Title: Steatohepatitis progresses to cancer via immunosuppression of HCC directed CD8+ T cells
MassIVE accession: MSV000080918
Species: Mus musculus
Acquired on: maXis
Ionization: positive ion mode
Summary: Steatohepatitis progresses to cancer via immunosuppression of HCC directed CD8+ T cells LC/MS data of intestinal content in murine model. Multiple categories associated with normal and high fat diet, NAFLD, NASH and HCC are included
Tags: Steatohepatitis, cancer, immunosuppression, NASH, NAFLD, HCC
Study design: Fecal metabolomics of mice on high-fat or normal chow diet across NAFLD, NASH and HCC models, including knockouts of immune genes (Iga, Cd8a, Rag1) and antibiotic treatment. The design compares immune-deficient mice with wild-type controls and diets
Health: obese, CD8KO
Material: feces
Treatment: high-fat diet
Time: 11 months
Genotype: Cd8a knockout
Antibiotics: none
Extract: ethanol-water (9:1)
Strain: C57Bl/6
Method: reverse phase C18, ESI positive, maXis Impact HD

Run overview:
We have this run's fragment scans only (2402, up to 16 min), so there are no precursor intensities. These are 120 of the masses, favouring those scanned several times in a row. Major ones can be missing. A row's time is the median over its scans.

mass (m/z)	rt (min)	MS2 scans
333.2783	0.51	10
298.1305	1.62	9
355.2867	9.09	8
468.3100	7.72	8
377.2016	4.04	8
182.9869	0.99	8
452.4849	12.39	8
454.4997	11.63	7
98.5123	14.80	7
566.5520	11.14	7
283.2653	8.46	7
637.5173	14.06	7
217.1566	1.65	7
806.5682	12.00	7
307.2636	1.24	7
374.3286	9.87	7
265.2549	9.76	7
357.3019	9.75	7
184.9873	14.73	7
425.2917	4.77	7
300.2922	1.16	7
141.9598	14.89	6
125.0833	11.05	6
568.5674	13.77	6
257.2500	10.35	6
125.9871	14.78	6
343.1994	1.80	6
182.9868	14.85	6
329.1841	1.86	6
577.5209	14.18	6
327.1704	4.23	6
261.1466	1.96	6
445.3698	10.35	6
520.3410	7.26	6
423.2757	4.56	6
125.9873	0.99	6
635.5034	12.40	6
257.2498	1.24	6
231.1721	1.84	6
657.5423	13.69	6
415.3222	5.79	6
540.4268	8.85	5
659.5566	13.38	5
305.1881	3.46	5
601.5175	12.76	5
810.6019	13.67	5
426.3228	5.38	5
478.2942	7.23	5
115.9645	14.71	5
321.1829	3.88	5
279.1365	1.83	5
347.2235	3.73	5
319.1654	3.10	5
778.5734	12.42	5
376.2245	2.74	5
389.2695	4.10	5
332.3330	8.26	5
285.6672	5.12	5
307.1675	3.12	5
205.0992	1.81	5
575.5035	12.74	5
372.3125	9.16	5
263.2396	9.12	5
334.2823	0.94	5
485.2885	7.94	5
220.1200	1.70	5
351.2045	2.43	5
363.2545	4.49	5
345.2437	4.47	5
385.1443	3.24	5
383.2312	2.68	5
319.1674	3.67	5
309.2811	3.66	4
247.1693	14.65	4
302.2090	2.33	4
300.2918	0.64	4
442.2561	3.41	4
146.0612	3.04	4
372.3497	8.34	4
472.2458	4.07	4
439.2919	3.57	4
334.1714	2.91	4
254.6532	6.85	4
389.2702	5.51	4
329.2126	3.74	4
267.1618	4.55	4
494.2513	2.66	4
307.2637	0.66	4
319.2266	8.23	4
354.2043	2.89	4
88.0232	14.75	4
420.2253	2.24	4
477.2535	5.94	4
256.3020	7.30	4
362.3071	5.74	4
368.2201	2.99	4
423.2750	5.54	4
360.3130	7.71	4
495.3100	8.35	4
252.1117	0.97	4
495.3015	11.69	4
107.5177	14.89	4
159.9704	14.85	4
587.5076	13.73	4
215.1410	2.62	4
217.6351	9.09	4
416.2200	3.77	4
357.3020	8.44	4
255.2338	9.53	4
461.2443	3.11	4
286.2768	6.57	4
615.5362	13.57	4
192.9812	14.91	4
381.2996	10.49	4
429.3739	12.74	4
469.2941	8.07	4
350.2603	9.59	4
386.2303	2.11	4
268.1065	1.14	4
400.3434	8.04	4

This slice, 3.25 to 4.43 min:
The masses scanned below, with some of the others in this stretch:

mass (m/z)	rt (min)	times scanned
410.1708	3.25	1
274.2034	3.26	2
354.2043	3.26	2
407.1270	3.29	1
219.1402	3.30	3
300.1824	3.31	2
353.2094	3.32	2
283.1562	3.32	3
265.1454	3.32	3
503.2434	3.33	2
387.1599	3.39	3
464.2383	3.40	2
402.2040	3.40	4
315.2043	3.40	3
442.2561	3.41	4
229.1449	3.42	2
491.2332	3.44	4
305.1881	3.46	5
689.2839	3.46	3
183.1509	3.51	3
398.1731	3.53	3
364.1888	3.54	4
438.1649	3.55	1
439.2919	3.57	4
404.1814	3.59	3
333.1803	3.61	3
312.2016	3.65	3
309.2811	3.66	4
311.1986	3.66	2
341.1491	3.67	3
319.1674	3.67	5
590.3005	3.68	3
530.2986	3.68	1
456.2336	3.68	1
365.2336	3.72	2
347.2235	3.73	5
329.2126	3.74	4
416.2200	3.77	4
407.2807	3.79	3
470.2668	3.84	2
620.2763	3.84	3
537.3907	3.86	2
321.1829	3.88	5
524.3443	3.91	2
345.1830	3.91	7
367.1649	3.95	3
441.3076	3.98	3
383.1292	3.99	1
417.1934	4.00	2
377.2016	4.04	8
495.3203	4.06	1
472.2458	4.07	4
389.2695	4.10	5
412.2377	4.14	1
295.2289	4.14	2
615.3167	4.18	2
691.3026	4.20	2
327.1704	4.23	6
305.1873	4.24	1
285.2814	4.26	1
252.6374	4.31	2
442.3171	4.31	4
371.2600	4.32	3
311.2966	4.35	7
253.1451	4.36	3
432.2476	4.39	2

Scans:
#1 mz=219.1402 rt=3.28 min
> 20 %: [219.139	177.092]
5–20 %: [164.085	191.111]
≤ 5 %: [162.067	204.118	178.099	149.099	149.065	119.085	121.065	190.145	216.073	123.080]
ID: Ion formula probably C14H19O2+.
Assigned peaks: 119.085 C9H11+ | 121.065 C8H9O+ | 123.080 C8H11O+ | 177.092 C11H13O2+ | 219.139 C14H19O2+ (precursor)

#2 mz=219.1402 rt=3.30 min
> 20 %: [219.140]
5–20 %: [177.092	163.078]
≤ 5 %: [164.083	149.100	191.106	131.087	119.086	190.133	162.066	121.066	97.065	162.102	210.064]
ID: Ion formula probably C14H19O2+.
Assigned peaks: 97.065 C6H9O+ | 119.086 C9H11+ | 121.066 C8H9O+ | 131.087 C10H11+ | 163.078 C10H11O2+ | 177.092 C11H13O2+ | 191.106 C12H15O2+ | 219.140 C14H19O2+ (precursor)

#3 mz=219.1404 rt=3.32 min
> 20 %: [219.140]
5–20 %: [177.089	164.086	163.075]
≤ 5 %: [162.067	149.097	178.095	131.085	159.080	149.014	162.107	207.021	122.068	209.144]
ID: Ion formula probably C14H19O2+. A better scan would help confirm this.

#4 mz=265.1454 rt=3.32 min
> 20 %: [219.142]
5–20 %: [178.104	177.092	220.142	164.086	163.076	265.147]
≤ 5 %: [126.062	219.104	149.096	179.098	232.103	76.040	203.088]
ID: Ion formula probably C15H21O4+. A better scan would help confirm this.
Assigned peaks: 149.096 C10H13O+ | 163.076 C10H11O2+ | 177.092 C11H13O2+ | 219.104 C13H15O3+ | 219.142 C14H19O2+ | 265.147 C15H21O4+ (precursor)

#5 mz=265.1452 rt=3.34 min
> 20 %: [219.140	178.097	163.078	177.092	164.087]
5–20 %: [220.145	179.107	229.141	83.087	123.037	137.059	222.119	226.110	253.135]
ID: Ion formula probably C15H21O4+.
Assigned peaks: 83.087 C6H11+ | 137.059 C8H9O2+ | 163.078 C10H11O2+ | 177.092 C11H13O2+ | 179.107 C11H15O2+ | 219.140 C14H19O2+

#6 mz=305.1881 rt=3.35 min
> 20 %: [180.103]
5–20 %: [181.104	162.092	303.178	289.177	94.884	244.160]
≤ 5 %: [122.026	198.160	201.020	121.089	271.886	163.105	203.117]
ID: Ion C17H25N2O3+, likely [M+H]+ of C17H24N2O3; structure open. A better scan would help confirm this.
Assigned peaks: 122.026 C6H4NO2+ | 162.092 C10H12NO+ | 180.103 C10H14NO2+

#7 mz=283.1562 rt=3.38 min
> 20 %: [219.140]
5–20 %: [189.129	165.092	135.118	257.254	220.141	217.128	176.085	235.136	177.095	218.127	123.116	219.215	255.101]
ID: Ion formula probably C15H23O5+.
Assigned peaks: 123.116 C9H15+ | 135.118 C10H15+ | 165.092 C10H13O2+ | 189.129 C13H17O+ | 219.140 C14H19O2+ | 235.136 C14H19O3+

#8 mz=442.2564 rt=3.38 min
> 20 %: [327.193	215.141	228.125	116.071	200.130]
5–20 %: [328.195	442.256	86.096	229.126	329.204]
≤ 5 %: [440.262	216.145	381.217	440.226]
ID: Tentatively COC(=O)CCC(=O)NC(CC(C)C)C(=O)NC(C(=O)N1CCCC1C(=O)O)C(C)C or a related isomer (C21H35N3O7, [M+H]+).
Ranked candidates for C21H35N3O7 [M+H]+: COC(=O)CCC(=O)NC(CC(C)C)C(=O)NC(C(=O)N1CCCC1C(=O)O)C(C)C 11% | CC(C)CC(NC(=O)CCCC(=O)O)C(=O)NC(C(=O)N1CCCC1C(=O)O)C(C)C (in silico) 3% | none of these 86%
Assigned peaks: 86.096 C5H12N+ | 116.071 C5H10NO2+ | 200.130 C10H18NO3+ | 215.141 C10H19N2O3+ | 228.125 C11H18NO4+ | 327.193 C16H27N2O5+ | 442.256 C21H36N3O7+ (precursor)

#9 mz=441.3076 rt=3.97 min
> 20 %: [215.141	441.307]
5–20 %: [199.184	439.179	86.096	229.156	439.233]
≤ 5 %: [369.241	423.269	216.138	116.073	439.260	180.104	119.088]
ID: Ion C22H41N4O5+, likely [M+H]+ of C22H40N4O5; structure open. Likely class: Polypeptides. A better scan would help confirm this.
Ranked candidates for C22H40N4O5 [M+H]+: CCC(C)C(NC(=O)C(N)CC(C)C)C(=O)N1CCCC1C(=O)NC(C(=O)O)C(C)C (in silico) 4% | CC(C)CC(N)C(=O)NC(CC(C)C)C(=O)N1CCCC1C(=O)NC(C(=O)O)C(C)C (in silico) 4% | CCC(C)C(N)C(=O)NC(C(=O)N1CCCC1C(=O)NC(C(=O)O)C(C)C)C(C)CC (in silico) 3% | none of these 89%
Assigned peaks: 86.096 C5H12N+ | 116.073 C5H10NO2+ | 199.184 C11H23N2O+ | 215.141 C10H19N2O3+ | 216.138 C14H18NO+ | 229.156 C11H21N2O3+ | 369.241 C19H33N2O5+ | 441.307 C22H41N4O5+ (precursor)

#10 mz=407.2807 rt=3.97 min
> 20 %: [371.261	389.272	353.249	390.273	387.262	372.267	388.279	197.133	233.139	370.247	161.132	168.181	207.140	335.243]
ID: The ion is C24H39O5+.

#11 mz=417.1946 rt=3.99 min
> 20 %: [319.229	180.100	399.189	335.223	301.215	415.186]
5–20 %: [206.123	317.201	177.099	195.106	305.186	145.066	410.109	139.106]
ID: Ion formula probably C20H33O7S+. A better scan would help confirm this.
Assigned peaks: 145.066 C10H9O+ | 195.106 C8H19O3S+ | 317.201 C16H29O6+ | 319.229 C20H31O3+ | 335.223 C20H31O4+ | 399.189 C20H31O6S+

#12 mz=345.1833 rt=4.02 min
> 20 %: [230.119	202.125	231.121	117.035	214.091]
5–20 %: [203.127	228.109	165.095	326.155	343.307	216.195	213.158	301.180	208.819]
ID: Ion C19H25N2O4+, likely [M+H]+ of C19H24N2O4; structure open. A better scan would help confirm this.
Assigned peaks: 117.035 C8H5O+ | 202.125 C13H16NO+ | 230.119 C14H16NO2+

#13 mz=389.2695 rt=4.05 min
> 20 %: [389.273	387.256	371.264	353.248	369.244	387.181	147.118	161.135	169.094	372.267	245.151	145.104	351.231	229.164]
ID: Ion formula probably C24H37O4+.

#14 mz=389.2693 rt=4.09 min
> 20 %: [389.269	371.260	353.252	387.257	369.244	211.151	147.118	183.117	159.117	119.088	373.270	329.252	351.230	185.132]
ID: The ion is C24H37O4+.
Ranked candidates: 3,12-Diketocholanic acid, CC(CCC(=O)O)C1CCC2C3CCC4CC(=O)CCC4(C)C3CC(=O)C12C as [M+H]+ 21% | 3,11-Dioxo-5beta-cholan-24-oic Acid, CC(CCC(=O)O)C1CCC2C3CCC4CC(=O)CCC4(C)C3C(=O)CC12C as [M+H]+ 4% | 7-Ketodeoxycholic acid, CC(CCC(=O)O)C1CCC2C3C(=O)CC4CC(O)CCC4(C)C3CC(O)C12C as [M+H-H2O]+ 3% | none of these 72%
Assigned peaks: 119.088 C9H11+ | 147.118 C11H15+ | 159.117 C12H15+ | 183.117 C14H15+ | 185.132 C14H17+ | 211.151 C16H19+ | 329.252 C22H33O2+ | 353.252 C24H33O2+ | 371.260 C24H35O3+ | 389.269 C24H37O4+ (precursor)

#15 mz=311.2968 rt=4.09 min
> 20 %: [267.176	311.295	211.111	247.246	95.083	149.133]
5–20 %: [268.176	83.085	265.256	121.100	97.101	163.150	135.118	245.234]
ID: Ion formula probably C20H39O2+.

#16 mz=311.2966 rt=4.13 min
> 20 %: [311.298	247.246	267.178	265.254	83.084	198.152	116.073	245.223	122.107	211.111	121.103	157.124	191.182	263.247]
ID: Ion C20H39O2+, likely [M+H]+ of C20H38O2; structure open. Some main peaks are unassigned, so the spectrum may be mixed.

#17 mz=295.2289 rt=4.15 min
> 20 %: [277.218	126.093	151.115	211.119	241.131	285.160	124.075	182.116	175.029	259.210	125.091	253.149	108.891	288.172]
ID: Ion formula probably C18H31O3+. Some main peaks are unassigned, so the spectrum may be mixed.

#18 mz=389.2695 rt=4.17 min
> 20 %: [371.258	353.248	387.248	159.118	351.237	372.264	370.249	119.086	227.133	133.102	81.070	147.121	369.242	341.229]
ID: The ion is C24H37O4+.

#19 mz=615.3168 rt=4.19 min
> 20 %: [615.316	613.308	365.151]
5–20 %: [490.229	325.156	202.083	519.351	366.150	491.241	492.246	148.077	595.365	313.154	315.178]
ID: Ion C33H44N4NaO6+, likely [M+Na]+ of C33H44N4O6; structure open. Likely class: Tetrapyrroles and derivatives. This ion alone may not settle the call.
Assigned peaks: 148.077 C9H10NO+ | 615.316 C33H44N4NaO6+ (precursor)

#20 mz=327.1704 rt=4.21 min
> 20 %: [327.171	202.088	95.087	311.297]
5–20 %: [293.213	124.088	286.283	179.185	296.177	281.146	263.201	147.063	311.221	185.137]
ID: Ion formula probably C17H24N2NaO3+. This ion alone may not settle the call.

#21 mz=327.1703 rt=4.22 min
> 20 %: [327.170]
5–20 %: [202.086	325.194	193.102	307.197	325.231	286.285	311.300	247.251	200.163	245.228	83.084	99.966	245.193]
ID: Ion formula probably C17H24N2NaO3+. This ion alone may not settle the call.

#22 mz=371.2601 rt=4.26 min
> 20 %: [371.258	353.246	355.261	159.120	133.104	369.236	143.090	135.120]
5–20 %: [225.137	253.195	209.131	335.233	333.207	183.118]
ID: Ion formula probably C24H35O3+.

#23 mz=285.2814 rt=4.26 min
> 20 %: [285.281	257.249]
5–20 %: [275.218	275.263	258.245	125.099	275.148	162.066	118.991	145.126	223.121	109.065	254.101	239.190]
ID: Tentatively ethyl hexadecanoate, CCCCCCCCCCCCCCCC(=O)OCC or a related isomer (C18H36O2, [M+H]+). Some main peaks are unassigned, so the spectrum may be mixed.

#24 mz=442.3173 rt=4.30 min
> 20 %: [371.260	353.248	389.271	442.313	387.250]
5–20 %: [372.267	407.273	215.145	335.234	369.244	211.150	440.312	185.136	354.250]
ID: Ion formula probably C24H44NO6+.
Ranked candidates for C24H40O6 [M+NH4]+: CC(CCC(=O)O)C1CCC2C3C(O)CC4CCC(O)C(O)C4(C)C3CC(O)C12C 21% | CC(CCC(=O)O)C1CCC2C3C(O)CC4C(O)CC(O)CC4(C)C3CC(O)C12C 8% | CC(CCC(=O)O)C1CCC2C3C(O)CC4(O)CC(O)CCC4(C)C3CC(O)C12C 5% | CC(CCC(=O)O)C1CCC2C3C(O)CC4CCCC(O)(O)C4(C)C3CC(O)C12C 4% | none of these 62%
Assigned peaks: 211.150 C16H19+ | 215.145 C15H19O+ | 353.248 C24H33O2+ | 371.260 C24H35O3+ | 389.271 C24H37O4+

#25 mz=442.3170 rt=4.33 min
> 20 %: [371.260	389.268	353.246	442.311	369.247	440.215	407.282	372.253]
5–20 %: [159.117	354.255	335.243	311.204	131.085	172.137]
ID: Ion formula probably C24H44NO6+.
Assigned peaks: 131.085 C10H11+ | 159.117 C12H15+ | 311.204 C21H27O2+ | 335.243 C17H35O6+ | 353.246 C24H33O2+ | 371.260 C24H35O3+ | 372.253 C23H34NO3+ | 389.268 C24H37O4+ | 407.282 C24H39O5+

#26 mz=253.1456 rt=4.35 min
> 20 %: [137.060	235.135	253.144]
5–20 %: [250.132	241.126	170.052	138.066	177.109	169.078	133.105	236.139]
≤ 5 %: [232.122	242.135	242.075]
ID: Ion formula probably C14H21O4+. A better scan would help confirm this.
Assigned peaks: 137.060 C8H9O2+ | 235.135 C14H19O3+ | 253.144 C14H21O4+ (precursor)

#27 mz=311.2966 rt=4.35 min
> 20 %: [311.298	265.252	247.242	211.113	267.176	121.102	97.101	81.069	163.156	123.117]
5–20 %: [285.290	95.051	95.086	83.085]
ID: Ion C20H39O2+, likely [M+H]+ of C20H38O2; structure open.

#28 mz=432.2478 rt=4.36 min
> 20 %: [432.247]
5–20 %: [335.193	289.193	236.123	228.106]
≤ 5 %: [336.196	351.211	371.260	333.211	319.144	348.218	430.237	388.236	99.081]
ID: Ion formula probably C21H35N3NaO5+. A better scan would help confirm this.
Assigned peaks: 99.081 C6H11O+ | 236.123 C8H18N3O5+ | 333.211 C20H29O4+ | 335.193 C16H28N2NaO4+ | 432.247 C21H35N3NaO5+ (precursor)

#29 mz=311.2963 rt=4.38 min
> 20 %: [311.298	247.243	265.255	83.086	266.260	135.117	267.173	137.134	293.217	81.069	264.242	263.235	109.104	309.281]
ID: Ion C20H39O2+, likely [M+H]+ of C20H38O2; structure open.
Assigned peaks: 81.069 C6H9+ | 83.086 C6H11+ | 135.117 C10H15+ | 137.134 C10H17+ | 247.243 C18H31+ | 265.255 C18H33O+ | 311.298 C20H39O2+ (precursor)

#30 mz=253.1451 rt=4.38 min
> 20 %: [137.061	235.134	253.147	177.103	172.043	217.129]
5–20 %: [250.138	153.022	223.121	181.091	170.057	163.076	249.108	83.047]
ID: Ion formula probably C14H21O4+. A better scan would help confirm this.
Assigned peaks: 137.061 C8H9O2+ | 163.076 C10H11O2+ | 235.134 C14H19O3+ | 253.147 C14H21O4+ (precursor)

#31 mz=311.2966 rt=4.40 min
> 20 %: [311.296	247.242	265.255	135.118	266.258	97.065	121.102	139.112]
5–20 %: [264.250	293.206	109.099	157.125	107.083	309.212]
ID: Probably FA 18:1 ethyl ester, C20H38O2, as [M+H]+.

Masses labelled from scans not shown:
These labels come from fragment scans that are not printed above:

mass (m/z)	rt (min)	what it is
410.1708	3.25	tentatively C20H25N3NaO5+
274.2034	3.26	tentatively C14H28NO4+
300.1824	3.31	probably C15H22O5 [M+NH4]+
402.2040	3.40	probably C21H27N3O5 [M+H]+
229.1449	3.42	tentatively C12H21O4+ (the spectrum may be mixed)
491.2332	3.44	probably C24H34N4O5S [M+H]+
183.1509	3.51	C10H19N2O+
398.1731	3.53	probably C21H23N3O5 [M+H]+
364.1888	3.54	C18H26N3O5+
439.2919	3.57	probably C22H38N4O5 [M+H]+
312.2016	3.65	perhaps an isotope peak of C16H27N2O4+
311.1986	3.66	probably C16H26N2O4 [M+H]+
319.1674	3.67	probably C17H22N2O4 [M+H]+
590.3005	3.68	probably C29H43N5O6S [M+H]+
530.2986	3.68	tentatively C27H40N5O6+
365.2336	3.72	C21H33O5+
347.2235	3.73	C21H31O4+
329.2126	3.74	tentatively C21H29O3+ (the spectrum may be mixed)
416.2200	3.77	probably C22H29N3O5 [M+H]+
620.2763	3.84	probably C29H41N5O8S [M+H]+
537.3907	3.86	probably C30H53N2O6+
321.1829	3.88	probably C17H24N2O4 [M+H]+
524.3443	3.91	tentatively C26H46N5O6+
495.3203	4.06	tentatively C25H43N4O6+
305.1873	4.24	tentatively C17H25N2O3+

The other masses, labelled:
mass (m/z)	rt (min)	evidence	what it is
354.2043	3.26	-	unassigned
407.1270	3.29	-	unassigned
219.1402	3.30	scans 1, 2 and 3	tentatively C14H19O2+
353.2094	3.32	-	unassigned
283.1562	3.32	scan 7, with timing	probably [M+H]+ of the molecule that gives 300.1824 (C15H22O5)
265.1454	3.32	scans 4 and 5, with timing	probably [M+H-H2O]+ of the molecule that gives 300.1824 (C15H22O5)
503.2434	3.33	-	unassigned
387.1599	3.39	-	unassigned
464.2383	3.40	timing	probably [M+Na]+ of the molecule that gives 442.2561 (C21H35N3O7)
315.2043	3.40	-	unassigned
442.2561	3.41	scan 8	tentatively COC(=O)CCC(=O)NC(CC(C)C)C(=O)NC(C(=O)N1CCCC1C(=O)O)C(C)C or an isomer, C21H35N3O7 [M+H]+
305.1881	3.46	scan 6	probably C17H24N2O3 [M+H]+
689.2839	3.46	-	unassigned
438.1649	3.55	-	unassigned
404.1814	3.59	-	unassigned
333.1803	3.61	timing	probably [M+Na]+ of the molecule that gives 311.1986 (C16H26N2O4)
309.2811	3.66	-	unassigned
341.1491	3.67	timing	probably [M+Na]+ of the molecule that gives 319.1674 (C17H22N2O4)
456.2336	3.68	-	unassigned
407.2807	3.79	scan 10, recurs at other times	probably C24H39O5+ (perhaps background, or a peak's tail)
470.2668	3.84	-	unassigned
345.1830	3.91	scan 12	probably C19H24N2O4 [M+H]+
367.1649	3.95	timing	probably [M+Na]+ of the molecule that gives 345.1830 (C19H24N2O4)
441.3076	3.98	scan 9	probably C22H40N4O5 [M+H]+
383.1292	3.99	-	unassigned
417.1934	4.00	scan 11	tentatively C20H33O7S+
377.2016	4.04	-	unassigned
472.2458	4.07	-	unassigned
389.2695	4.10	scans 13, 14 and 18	tentatively C24H37O4+
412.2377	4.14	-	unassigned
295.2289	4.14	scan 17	tentatively C18H31O3+ (the spectrum may be mixed)
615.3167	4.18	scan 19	probably C33H44N4O6 [M+Na]+
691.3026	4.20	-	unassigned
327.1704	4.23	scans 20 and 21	tentatively C17H24N2NaO3+
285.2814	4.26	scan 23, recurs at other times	tentatively ethyl hexadecanoate or an isomer, C18H36O2 [M+H]+ (the spectrum may be mixed) (perhaps background, or a peak's tail)
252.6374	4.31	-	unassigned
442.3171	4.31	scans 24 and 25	tentatively C24H44NO6+
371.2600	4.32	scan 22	tentatively C24H35O3+
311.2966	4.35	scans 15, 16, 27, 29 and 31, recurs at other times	likely FA 18:1 ethyl ester, C20H38O2 [M+H]+ (perhaps background, or a peak's tail)
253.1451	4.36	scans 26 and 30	tentatively C14H21O4+
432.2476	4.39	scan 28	tentatively C21H35N3NaO5+

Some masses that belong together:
- At 3.31 min, 3 masses probably come from one molecule, C15H22O5: 300.1824 [M+NH4]+, 283.1562 [M+H]+ and 265.1454 [M+H-H2O]+.
- At 3.41 min, 2 masses probably come from one molecule, tentatively COC(=O)CCC(=O)NC(CC(C)C)C(=O)NC(C(=O)N1CCCC1C(=O)O)C(C)C or an isomer (C21H35N3O7): 442.2561 [M+H]+ and 464.2383 [M+Na]+.
- At 3.66 min, 2 masses probably come from one molecule, C16H26N2O4: 311.1986 [M+H]+ and 333.1803 [M+Na]+.
- At 3.67 min, 2 masses probably come from one molecule, C17H22N2O4: 319.1674 [M+H]+ and 341.1491 [M+Na]+.
- At 3.91 min, 2 masses probably come from one molecule, C19H24N2O4: 345.1830 [M+H]+ and 367.1649 [M+Na]+.